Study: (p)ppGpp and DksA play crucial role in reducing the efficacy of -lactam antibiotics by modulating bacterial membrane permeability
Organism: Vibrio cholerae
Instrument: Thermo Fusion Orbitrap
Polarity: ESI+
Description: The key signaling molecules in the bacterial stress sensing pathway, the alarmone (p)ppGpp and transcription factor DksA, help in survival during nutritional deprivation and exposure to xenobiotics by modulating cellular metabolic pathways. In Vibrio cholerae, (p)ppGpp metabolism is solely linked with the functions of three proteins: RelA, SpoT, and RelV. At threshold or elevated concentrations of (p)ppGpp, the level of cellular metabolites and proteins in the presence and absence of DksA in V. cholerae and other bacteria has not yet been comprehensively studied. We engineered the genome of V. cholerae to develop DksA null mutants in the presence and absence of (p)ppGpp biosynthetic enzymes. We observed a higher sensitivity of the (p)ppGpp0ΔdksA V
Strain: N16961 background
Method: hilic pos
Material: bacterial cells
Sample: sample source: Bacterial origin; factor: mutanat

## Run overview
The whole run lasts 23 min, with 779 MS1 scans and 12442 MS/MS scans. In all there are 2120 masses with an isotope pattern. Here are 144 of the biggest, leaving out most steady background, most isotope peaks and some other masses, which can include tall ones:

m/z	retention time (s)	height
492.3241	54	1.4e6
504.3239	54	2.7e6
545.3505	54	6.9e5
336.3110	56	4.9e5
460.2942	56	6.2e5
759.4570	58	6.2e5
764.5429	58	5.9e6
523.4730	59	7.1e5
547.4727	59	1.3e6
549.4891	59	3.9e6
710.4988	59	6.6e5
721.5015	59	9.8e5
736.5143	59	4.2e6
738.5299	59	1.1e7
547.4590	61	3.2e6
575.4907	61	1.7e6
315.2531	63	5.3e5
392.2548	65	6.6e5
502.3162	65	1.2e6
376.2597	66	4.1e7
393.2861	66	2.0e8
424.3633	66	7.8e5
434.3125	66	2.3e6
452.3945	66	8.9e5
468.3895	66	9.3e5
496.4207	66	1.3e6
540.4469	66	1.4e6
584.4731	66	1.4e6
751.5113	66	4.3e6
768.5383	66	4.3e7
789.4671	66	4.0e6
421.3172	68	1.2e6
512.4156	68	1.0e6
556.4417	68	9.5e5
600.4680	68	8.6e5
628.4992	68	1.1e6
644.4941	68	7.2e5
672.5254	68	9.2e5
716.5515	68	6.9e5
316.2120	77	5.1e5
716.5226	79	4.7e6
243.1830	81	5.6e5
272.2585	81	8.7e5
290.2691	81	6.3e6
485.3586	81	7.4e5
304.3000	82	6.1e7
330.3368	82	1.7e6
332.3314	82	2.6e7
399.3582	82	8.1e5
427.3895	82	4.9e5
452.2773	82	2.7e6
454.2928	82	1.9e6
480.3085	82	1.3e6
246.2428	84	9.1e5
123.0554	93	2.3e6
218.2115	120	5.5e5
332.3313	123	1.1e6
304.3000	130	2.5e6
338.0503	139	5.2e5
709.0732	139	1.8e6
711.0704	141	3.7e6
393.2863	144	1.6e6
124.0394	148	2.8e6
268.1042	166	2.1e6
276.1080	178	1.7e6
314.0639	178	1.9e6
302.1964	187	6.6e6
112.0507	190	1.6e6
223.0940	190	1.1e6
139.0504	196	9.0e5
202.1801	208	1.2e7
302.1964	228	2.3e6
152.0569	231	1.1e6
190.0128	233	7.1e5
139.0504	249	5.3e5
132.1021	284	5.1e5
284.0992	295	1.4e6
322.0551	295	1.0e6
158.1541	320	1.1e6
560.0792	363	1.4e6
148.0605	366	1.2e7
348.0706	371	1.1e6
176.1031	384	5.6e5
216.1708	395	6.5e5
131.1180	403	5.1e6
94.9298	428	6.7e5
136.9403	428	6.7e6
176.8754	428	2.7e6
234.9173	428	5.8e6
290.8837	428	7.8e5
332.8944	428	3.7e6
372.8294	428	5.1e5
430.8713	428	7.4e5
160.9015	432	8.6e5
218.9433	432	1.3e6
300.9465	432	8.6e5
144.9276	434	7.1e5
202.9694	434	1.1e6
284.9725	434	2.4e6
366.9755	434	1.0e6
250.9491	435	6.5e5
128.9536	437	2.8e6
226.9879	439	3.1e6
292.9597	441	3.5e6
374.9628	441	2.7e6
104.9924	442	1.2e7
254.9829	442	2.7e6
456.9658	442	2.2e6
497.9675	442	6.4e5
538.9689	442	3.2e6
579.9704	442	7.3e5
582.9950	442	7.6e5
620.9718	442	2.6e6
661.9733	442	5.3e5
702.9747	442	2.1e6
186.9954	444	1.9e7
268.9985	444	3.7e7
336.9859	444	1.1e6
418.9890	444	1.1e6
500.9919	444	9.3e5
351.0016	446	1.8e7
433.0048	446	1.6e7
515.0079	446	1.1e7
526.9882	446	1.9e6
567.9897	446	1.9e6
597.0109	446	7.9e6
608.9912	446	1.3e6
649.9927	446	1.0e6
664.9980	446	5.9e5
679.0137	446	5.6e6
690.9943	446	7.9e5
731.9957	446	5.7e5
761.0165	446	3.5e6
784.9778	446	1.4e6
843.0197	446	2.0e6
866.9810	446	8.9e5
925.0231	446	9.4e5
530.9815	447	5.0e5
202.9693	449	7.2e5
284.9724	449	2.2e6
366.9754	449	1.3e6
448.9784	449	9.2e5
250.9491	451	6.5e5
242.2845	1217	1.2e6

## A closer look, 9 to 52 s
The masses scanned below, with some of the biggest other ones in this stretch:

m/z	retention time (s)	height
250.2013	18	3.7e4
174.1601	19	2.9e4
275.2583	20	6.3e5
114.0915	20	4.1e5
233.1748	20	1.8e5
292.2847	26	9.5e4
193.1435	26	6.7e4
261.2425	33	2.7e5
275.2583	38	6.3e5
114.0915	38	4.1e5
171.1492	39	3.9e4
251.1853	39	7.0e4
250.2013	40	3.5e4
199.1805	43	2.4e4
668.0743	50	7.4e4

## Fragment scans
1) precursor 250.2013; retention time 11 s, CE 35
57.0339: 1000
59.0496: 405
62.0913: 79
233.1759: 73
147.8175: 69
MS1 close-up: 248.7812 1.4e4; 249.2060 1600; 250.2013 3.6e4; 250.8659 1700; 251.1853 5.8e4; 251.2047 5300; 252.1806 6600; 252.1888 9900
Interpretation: Ion formula C12H28NO4+; adduct and structure open.
Peaks: m/z 57.0339 C3H5O+ | m/z 59.0496 C3H7O+ loss of C9H21NO3 | m/z 233.1759 C12H25O4+ loss of NH3

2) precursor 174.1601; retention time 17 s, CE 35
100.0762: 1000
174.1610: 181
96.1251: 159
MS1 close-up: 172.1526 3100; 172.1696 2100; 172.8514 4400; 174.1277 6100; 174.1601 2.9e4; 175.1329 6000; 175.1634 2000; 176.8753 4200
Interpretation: Ion formula C8H20N3O+; adduct and structure open.
Peaks: m/z 100.0762 C5H10NO+ loss of C3H10N2 | m/z 174.1610 C8H20N3O+ precursor

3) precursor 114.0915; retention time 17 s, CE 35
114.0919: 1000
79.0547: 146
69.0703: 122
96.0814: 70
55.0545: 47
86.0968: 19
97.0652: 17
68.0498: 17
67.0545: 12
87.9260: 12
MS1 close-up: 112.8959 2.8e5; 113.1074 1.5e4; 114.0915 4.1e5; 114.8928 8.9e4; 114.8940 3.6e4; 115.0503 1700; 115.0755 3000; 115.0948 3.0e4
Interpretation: Ion formula C6H12NO+; adduct and structure open.
Peaks: m/z 55.0545 C4H7+ loss of C2H5NO | m/z 67.0545 C5H7+ loss of CH5NO | m/z 68.0498 C4H6N+ loss of C2H6O | m/z 69.0703 C5H9+ loss of CH3NO | m/z 79.0547 C6H7+ loss of H2O + NH3 | m/z 86.0968 C5H12N+ loss of CO | m/z 96.0814 C6H10N+ loss of H2O | m/z 97.0652 C6H9O+ loss of NH3 | m/z 114.0919 C6H12NO+ precursor

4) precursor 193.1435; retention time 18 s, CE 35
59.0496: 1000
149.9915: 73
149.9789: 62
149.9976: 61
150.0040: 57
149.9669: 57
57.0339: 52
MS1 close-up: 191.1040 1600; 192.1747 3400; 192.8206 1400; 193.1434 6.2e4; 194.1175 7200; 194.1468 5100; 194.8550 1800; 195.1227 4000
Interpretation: C9H21O4+; most likely C9H20O4 as [M+H]+. No structure assigned. Class: Organooxygen compounds.
Structure candidates for C9H20O4 [M+H]+, most likely first: 2-[2-(2-hydroxypropoxy)propoxy]propan-1-ol, CC(O)COC(C)COC(C)CO 0.06 | 1-[2-(2-hydroxypropoxy)propoxy]propan-2-ol, CC(O)COCC(C)OCC(C)O 0.06 | something else 0.88
Peaks: m/z 57.0339 C3H5O+ | m/z 59.0496 C3H7O+ loss of C6H14O3

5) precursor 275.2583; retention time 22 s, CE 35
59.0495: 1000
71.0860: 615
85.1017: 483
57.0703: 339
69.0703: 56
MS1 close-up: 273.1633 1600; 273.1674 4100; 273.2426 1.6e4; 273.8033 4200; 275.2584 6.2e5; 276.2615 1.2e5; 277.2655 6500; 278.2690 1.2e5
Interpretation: C16H35O3+; most likely C16H34O3 as [M+H]+. No structure assigned.
Structure candidates for C16H34O3 [M+H]+, most likely first: 1-(1-decoxypropan-2-yloxy)propan-2-ol, CCCCCCCCCCOCC(C)OCC(C)O 0.11 | CC(C)CCCC(C)CCOCC(C)OCC(C)O (in silico) 0.08 | something else 0.81
Peaks: m/z 57.0703 C4H9+ | m/z 59.0495 C3H7O+ | m/z 69.0703 C5H9+ | m/z 71.0860 C5H11+ | m/z 85.1017 C6H13+ loss of C10H22O3

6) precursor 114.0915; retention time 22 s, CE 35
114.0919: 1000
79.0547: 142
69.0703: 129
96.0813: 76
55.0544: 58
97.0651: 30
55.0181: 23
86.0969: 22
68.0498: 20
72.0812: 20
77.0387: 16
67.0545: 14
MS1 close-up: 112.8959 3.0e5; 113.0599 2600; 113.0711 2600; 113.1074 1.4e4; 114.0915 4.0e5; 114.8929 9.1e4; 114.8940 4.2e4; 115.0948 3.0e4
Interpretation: Ion formula C6H12NO+; adduct and structure open.
Peaks: m/z 55.0181 C3H3O+ loss of C3H9N | m/z 55.0544 C4H7+ loss of C2H5NO | m/z 67.0545 C5H7+ loss of CH5NO | m/z 68.0498 C4H6N+ loss of C2H6O | m/z 69.0703 C5H9+ loss of CH3NO | m/z 72.0812 C4H10N+ loss of C2H2O | m/z 79.0547 C6H7+ loss of H2O + NH3 | m/z 86.0969 C5H12N+ loss of CO | m/z 96.0813 C6H10N+ loss of H2O | m/z 97.0651 C6H9O+ loss of NH3 | m/z 114.0919 C6H12NO+ precursor

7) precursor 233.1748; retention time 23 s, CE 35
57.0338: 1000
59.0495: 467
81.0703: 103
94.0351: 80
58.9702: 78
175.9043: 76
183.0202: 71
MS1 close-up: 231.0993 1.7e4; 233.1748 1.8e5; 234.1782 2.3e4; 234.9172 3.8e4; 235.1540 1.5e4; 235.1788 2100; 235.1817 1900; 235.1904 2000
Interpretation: Ion formula C12H25O4+; adduct and structure open.
Structure candidates, most likely first: C=CCOCC(C)OCC(C)OCC(C)O as [M+H]+ 0.05 | Tetrapropylene glycol, CC(O)COC(C)COC(C)COC(C)CO as [M+H-H2O]+ 0.05 | something else 0.90
Peaks: m/z 57.0338 C3H5O+ loss of C9H20O3 | m/z 59.0495 C3H7O+ loss of C9H18O3 | m/z 81.0703 C6H9+

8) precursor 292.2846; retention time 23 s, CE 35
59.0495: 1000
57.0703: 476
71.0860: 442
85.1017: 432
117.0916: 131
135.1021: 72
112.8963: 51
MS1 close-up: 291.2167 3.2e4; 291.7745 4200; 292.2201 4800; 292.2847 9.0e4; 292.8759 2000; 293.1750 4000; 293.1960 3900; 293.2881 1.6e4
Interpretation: C16H38NO3+; most likely C16H34O3 as [M+NH4]+. No structure assigned.
Peaks: m/z 57.0703 C4H9+ | m/z 59.0495 C3H7O+ | m/z 71.0860 C5H11+ | m/z 85.1017 C6H13+ | m/z 117.0916 C6H13O2+ | m/z 135.1021 C6H15O3+ loss of C10H23N

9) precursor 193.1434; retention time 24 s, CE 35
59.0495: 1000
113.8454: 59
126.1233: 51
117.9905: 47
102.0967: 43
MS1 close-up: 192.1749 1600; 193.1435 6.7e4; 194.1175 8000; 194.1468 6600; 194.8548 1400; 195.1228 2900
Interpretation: Ion formula C9H21O4+; adduct and structure open.
Peaks: m/z 59.0495 C3H7O+ loss of C6H14O3

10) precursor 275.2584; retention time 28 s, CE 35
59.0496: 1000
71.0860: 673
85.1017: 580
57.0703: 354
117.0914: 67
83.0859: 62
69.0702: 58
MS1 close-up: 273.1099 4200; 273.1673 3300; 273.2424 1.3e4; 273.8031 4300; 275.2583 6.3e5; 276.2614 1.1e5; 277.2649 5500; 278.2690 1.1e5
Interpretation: C16H35O3+; most likely C16H34O3 as [M+H]+. No structure assigned.
Structure candidates for C16H34O3 [M+H]+, most likely first: 1-(1-decoxypropan-2-yloxy)propan-2-ol, CCCCCCCCCCOCC(C)OCC(C)O 0.11 | CC(C)CCCC(C)CCOCC(C)OCC(C)O (in silico) 0.08 | something else 0.81
Peaks: m/z 57.0703 C4H9+ | m/z 59.0496 C3H7O+ | m/z 69.0702 C5H9+ | m/z 71.0860 C5H11+ | m/z 83.0859 C6H11+ | m/z 85.1017 C6H13+ loss of C10H22O3 | m/z 117.0914 C6H13O2+ loss of C10H22O

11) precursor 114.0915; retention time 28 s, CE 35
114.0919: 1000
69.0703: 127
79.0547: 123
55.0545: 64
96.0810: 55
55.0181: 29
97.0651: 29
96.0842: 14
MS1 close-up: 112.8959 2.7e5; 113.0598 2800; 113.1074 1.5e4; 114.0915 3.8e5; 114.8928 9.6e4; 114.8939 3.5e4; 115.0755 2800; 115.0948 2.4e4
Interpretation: Ion formula C6H12NO+; adduct and structure open.
Peaks: m/z 55.0181 C3H3O+ loss of C3H9N | m/z 55.0545 C4H7+ loss of C2H5NO | m/z 69.0703 C5H9+ loss of CH3NO | m/z 79.0547 C6H7+ loss of H2O + NH3 | m/z 96.0810 C6H10N+ loss of H2O | m/z 97.0651 C6H9O+ loss of NH3 | m/z 114.0919 C6H12NO+ precursor

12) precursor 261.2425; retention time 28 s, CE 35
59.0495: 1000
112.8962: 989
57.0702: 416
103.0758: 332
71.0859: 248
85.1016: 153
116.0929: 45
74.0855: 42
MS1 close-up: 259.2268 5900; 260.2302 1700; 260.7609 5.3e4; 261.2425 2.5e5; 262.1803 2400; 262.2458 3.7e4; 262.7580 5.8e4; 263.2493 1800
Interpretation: C15H33O3+; most likely C15H32O3 as [M+H]+. No structure assigned. Class: Organooxygen compounds.
Structure candidates for C15H32O3 [M+H]+, most likely first: 1-[2-(2-methoxyethoxy)ethoxy]decane, CCCCCCCCCCOCCOCCOC 0.45 | something else 0.55
Peaks: m/z 57.0702 C4H9+ | m/z 59.0495 C3H7O+ | m/z 71.0859 C5H11+ loss of C10H22O3 | m/z 85.1016 C6H13+ loss of C9H20O3 | m/z 103.0758 C5H11O2+ loss of C10H22O

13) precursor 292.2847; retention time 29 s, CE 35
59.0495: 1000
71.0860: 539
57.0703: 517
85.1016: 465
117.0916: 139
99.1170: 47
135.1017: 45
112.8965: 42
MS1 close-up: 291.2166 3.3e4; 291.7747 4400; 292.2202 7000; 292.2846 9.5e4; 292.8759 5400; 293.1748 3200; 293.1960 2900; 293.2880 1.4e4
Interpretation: C16H38NO3+; most likely C16H34O3 as [M+NH4]+. No structure assigned.
Peaks: m/z 57.0703 C4H9+ | m/z 59.0495 C3H7O+ | m/z 71.0860 C5H11+ | m/z 85.1016 C6H13+ | m/z 99.1170 C7H15+ | m/z 117.0916 C6H13O2+ | m/z 135.1017 C6H15O3+ loss of C10H23N

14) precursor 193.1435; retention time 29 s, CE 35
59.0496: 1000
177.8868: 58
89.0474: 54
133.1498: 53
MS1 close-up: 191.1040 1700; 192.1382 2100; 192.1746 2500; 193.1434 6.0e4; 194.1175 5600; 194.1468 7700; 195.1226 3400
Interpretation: Ion formula C9H21O4+; adduct and structure open.
Peaks: m/z 59.0496 C3H7O+ loss of C6H14O3

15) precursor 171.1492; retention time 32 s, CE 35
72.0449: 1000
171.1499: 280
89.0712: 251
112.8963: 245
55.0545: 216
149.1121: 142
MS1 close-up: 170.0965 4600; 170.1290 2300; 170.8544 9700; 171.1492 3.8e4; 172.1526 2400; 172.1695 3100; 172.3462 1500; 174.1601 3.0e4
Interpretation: C9H19N2O+; most likely C9H18N2O as [M+H]+. No structure assigned.
Structure candidates for C9H18N2O [M+H]+, most likely first: 3-Cyclohexyl-1,1-dimethylurea, CN(C)C(=O)NC1CCCCC1 0.20 | something else 0.80
Peaks: m/z 55.0545 C4H7+ loss of C5H12N2O | m/z 72.0449 C3H6NO+ loss of C6H13N | m/z 89.0712 C3H9N2O+ loss of C6H10 | m/z 171.1499 C9H19N2O+ precursor

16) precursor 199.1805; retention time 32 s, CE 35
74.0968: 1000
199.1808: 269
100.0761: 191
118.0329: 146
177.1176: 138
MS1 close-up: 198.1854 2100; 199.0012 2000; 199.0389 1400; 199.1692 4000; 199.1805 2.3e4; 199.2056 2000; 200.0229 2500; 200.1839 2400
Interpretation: C11H23N2O+; most likely C11H22N2O as [M+H]+. No structure assigned. Class: Organic carbonic acids and derivatives.
Structure candidates for C11H22N2O [M+H]+, most likely first: 3-cyclohexyl-1,1-diethylurea, CCN(CC)C(=O)NC1CCCCC1 0.40 | something else 0.60
Peaks: m/z 74.0968 C4H12N+ loss of C7H11NO | m/z 100.0761 C5H10NO+ loss of C6H13N | m/z 199.1808 C11H23N2O+ precursor

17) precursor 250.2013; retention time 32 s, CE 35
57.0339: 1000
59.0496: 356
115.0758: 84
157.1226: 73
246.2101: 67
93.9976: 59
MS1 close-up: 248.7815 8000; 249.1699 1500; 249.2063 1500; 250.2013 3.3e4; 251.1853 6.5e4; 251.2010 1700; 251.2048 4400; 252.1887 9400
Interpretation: Best ion formula, uncertain: C12H28NO4+.
Peaks: m/z 57.0339 C3H5O+ | m/z 59.0496 C3H7O+ loss of C9H21NO3 | m/z 115.0758 C6H11O2+ | m/z 157.1226 C9H17O2+

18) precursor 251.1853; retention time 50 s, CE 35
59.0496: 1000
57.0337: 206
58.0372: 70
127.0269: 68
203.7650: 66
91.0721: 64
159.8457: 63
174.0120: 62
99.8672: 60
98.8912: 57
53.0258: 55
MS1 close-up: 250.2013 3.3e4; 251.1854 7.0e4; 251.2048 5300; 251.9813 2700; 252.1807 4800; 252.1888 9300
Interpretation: [M+H]+ of C12H26O5; best candidate, uncertain: Tetrapropylene glycol, CC(O)COC(C)COC(C)COC(C)CO. Class: Organooxygen compounds.
Structure candidates for C12H26O5 [M+H]+, most likely first: Tetrapropylene glycol, CC(O)COC(C)COC(C)COC(C)CO 0.65 | CC(O)COC(C)COCC(C)OCC(C)O 0.03 | something else 0.32
Peaks: m/z 57.0337 C3H5O+ | m/z 59.0496 C3H7O+ loss of C9H20O4

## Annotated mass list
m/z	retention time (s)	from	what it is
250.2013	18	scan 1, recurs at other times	C12H28NO4+ (perhaps background, or a peak's tail)
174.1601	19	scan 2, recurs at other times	C8H20N3O+ (perhaps background, or a peak's tail)
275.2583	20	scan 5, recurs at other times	probably C16H34O3 [M+H]+ (perhaps background, or a peak's tail)
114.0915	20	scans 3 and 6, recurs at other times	C6H12NO+ (perhaps background, or a peak's tail)
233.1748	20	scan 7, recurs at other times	C12H25O4+ (perhaps background, or a peak's tail)
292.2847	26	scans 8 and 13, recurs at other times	probably C16H34O3 [M+NH4]+ (perhaps background, or a peak's tail)
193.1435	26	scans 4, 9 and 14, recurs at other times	probably C9H20O4 [M+H]+ (perhaps background, or a peak's tail)
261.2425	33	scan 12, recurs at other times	probably C15H32O3 [M+H]+ (perhaps background, or a peak's tail)
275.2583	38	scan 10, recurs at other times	probably C16H34O3 [M+H]+ (perhaps background, or a peak's tail)
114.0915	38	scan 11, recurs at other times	C6H12NO+ (perhaps background, or a peak's tail)
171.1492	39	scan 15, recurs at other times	probably C9H18N2O [M+H]+ (perhaps background, or a peak's tail)
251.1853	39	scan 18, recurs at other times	tentatively Tetrapropylene glycol, C12H26O5 [M+H]+, usually a lab contaminant (perhaps background, or a peak's tail)
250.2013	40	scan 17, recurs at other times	tentatively C12H28NO4+ (perhaps background, or a peak's tail)
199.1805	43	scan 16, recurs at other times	probably C11H22N2O [M+H]+ (perhaps background, or a peak's tail)
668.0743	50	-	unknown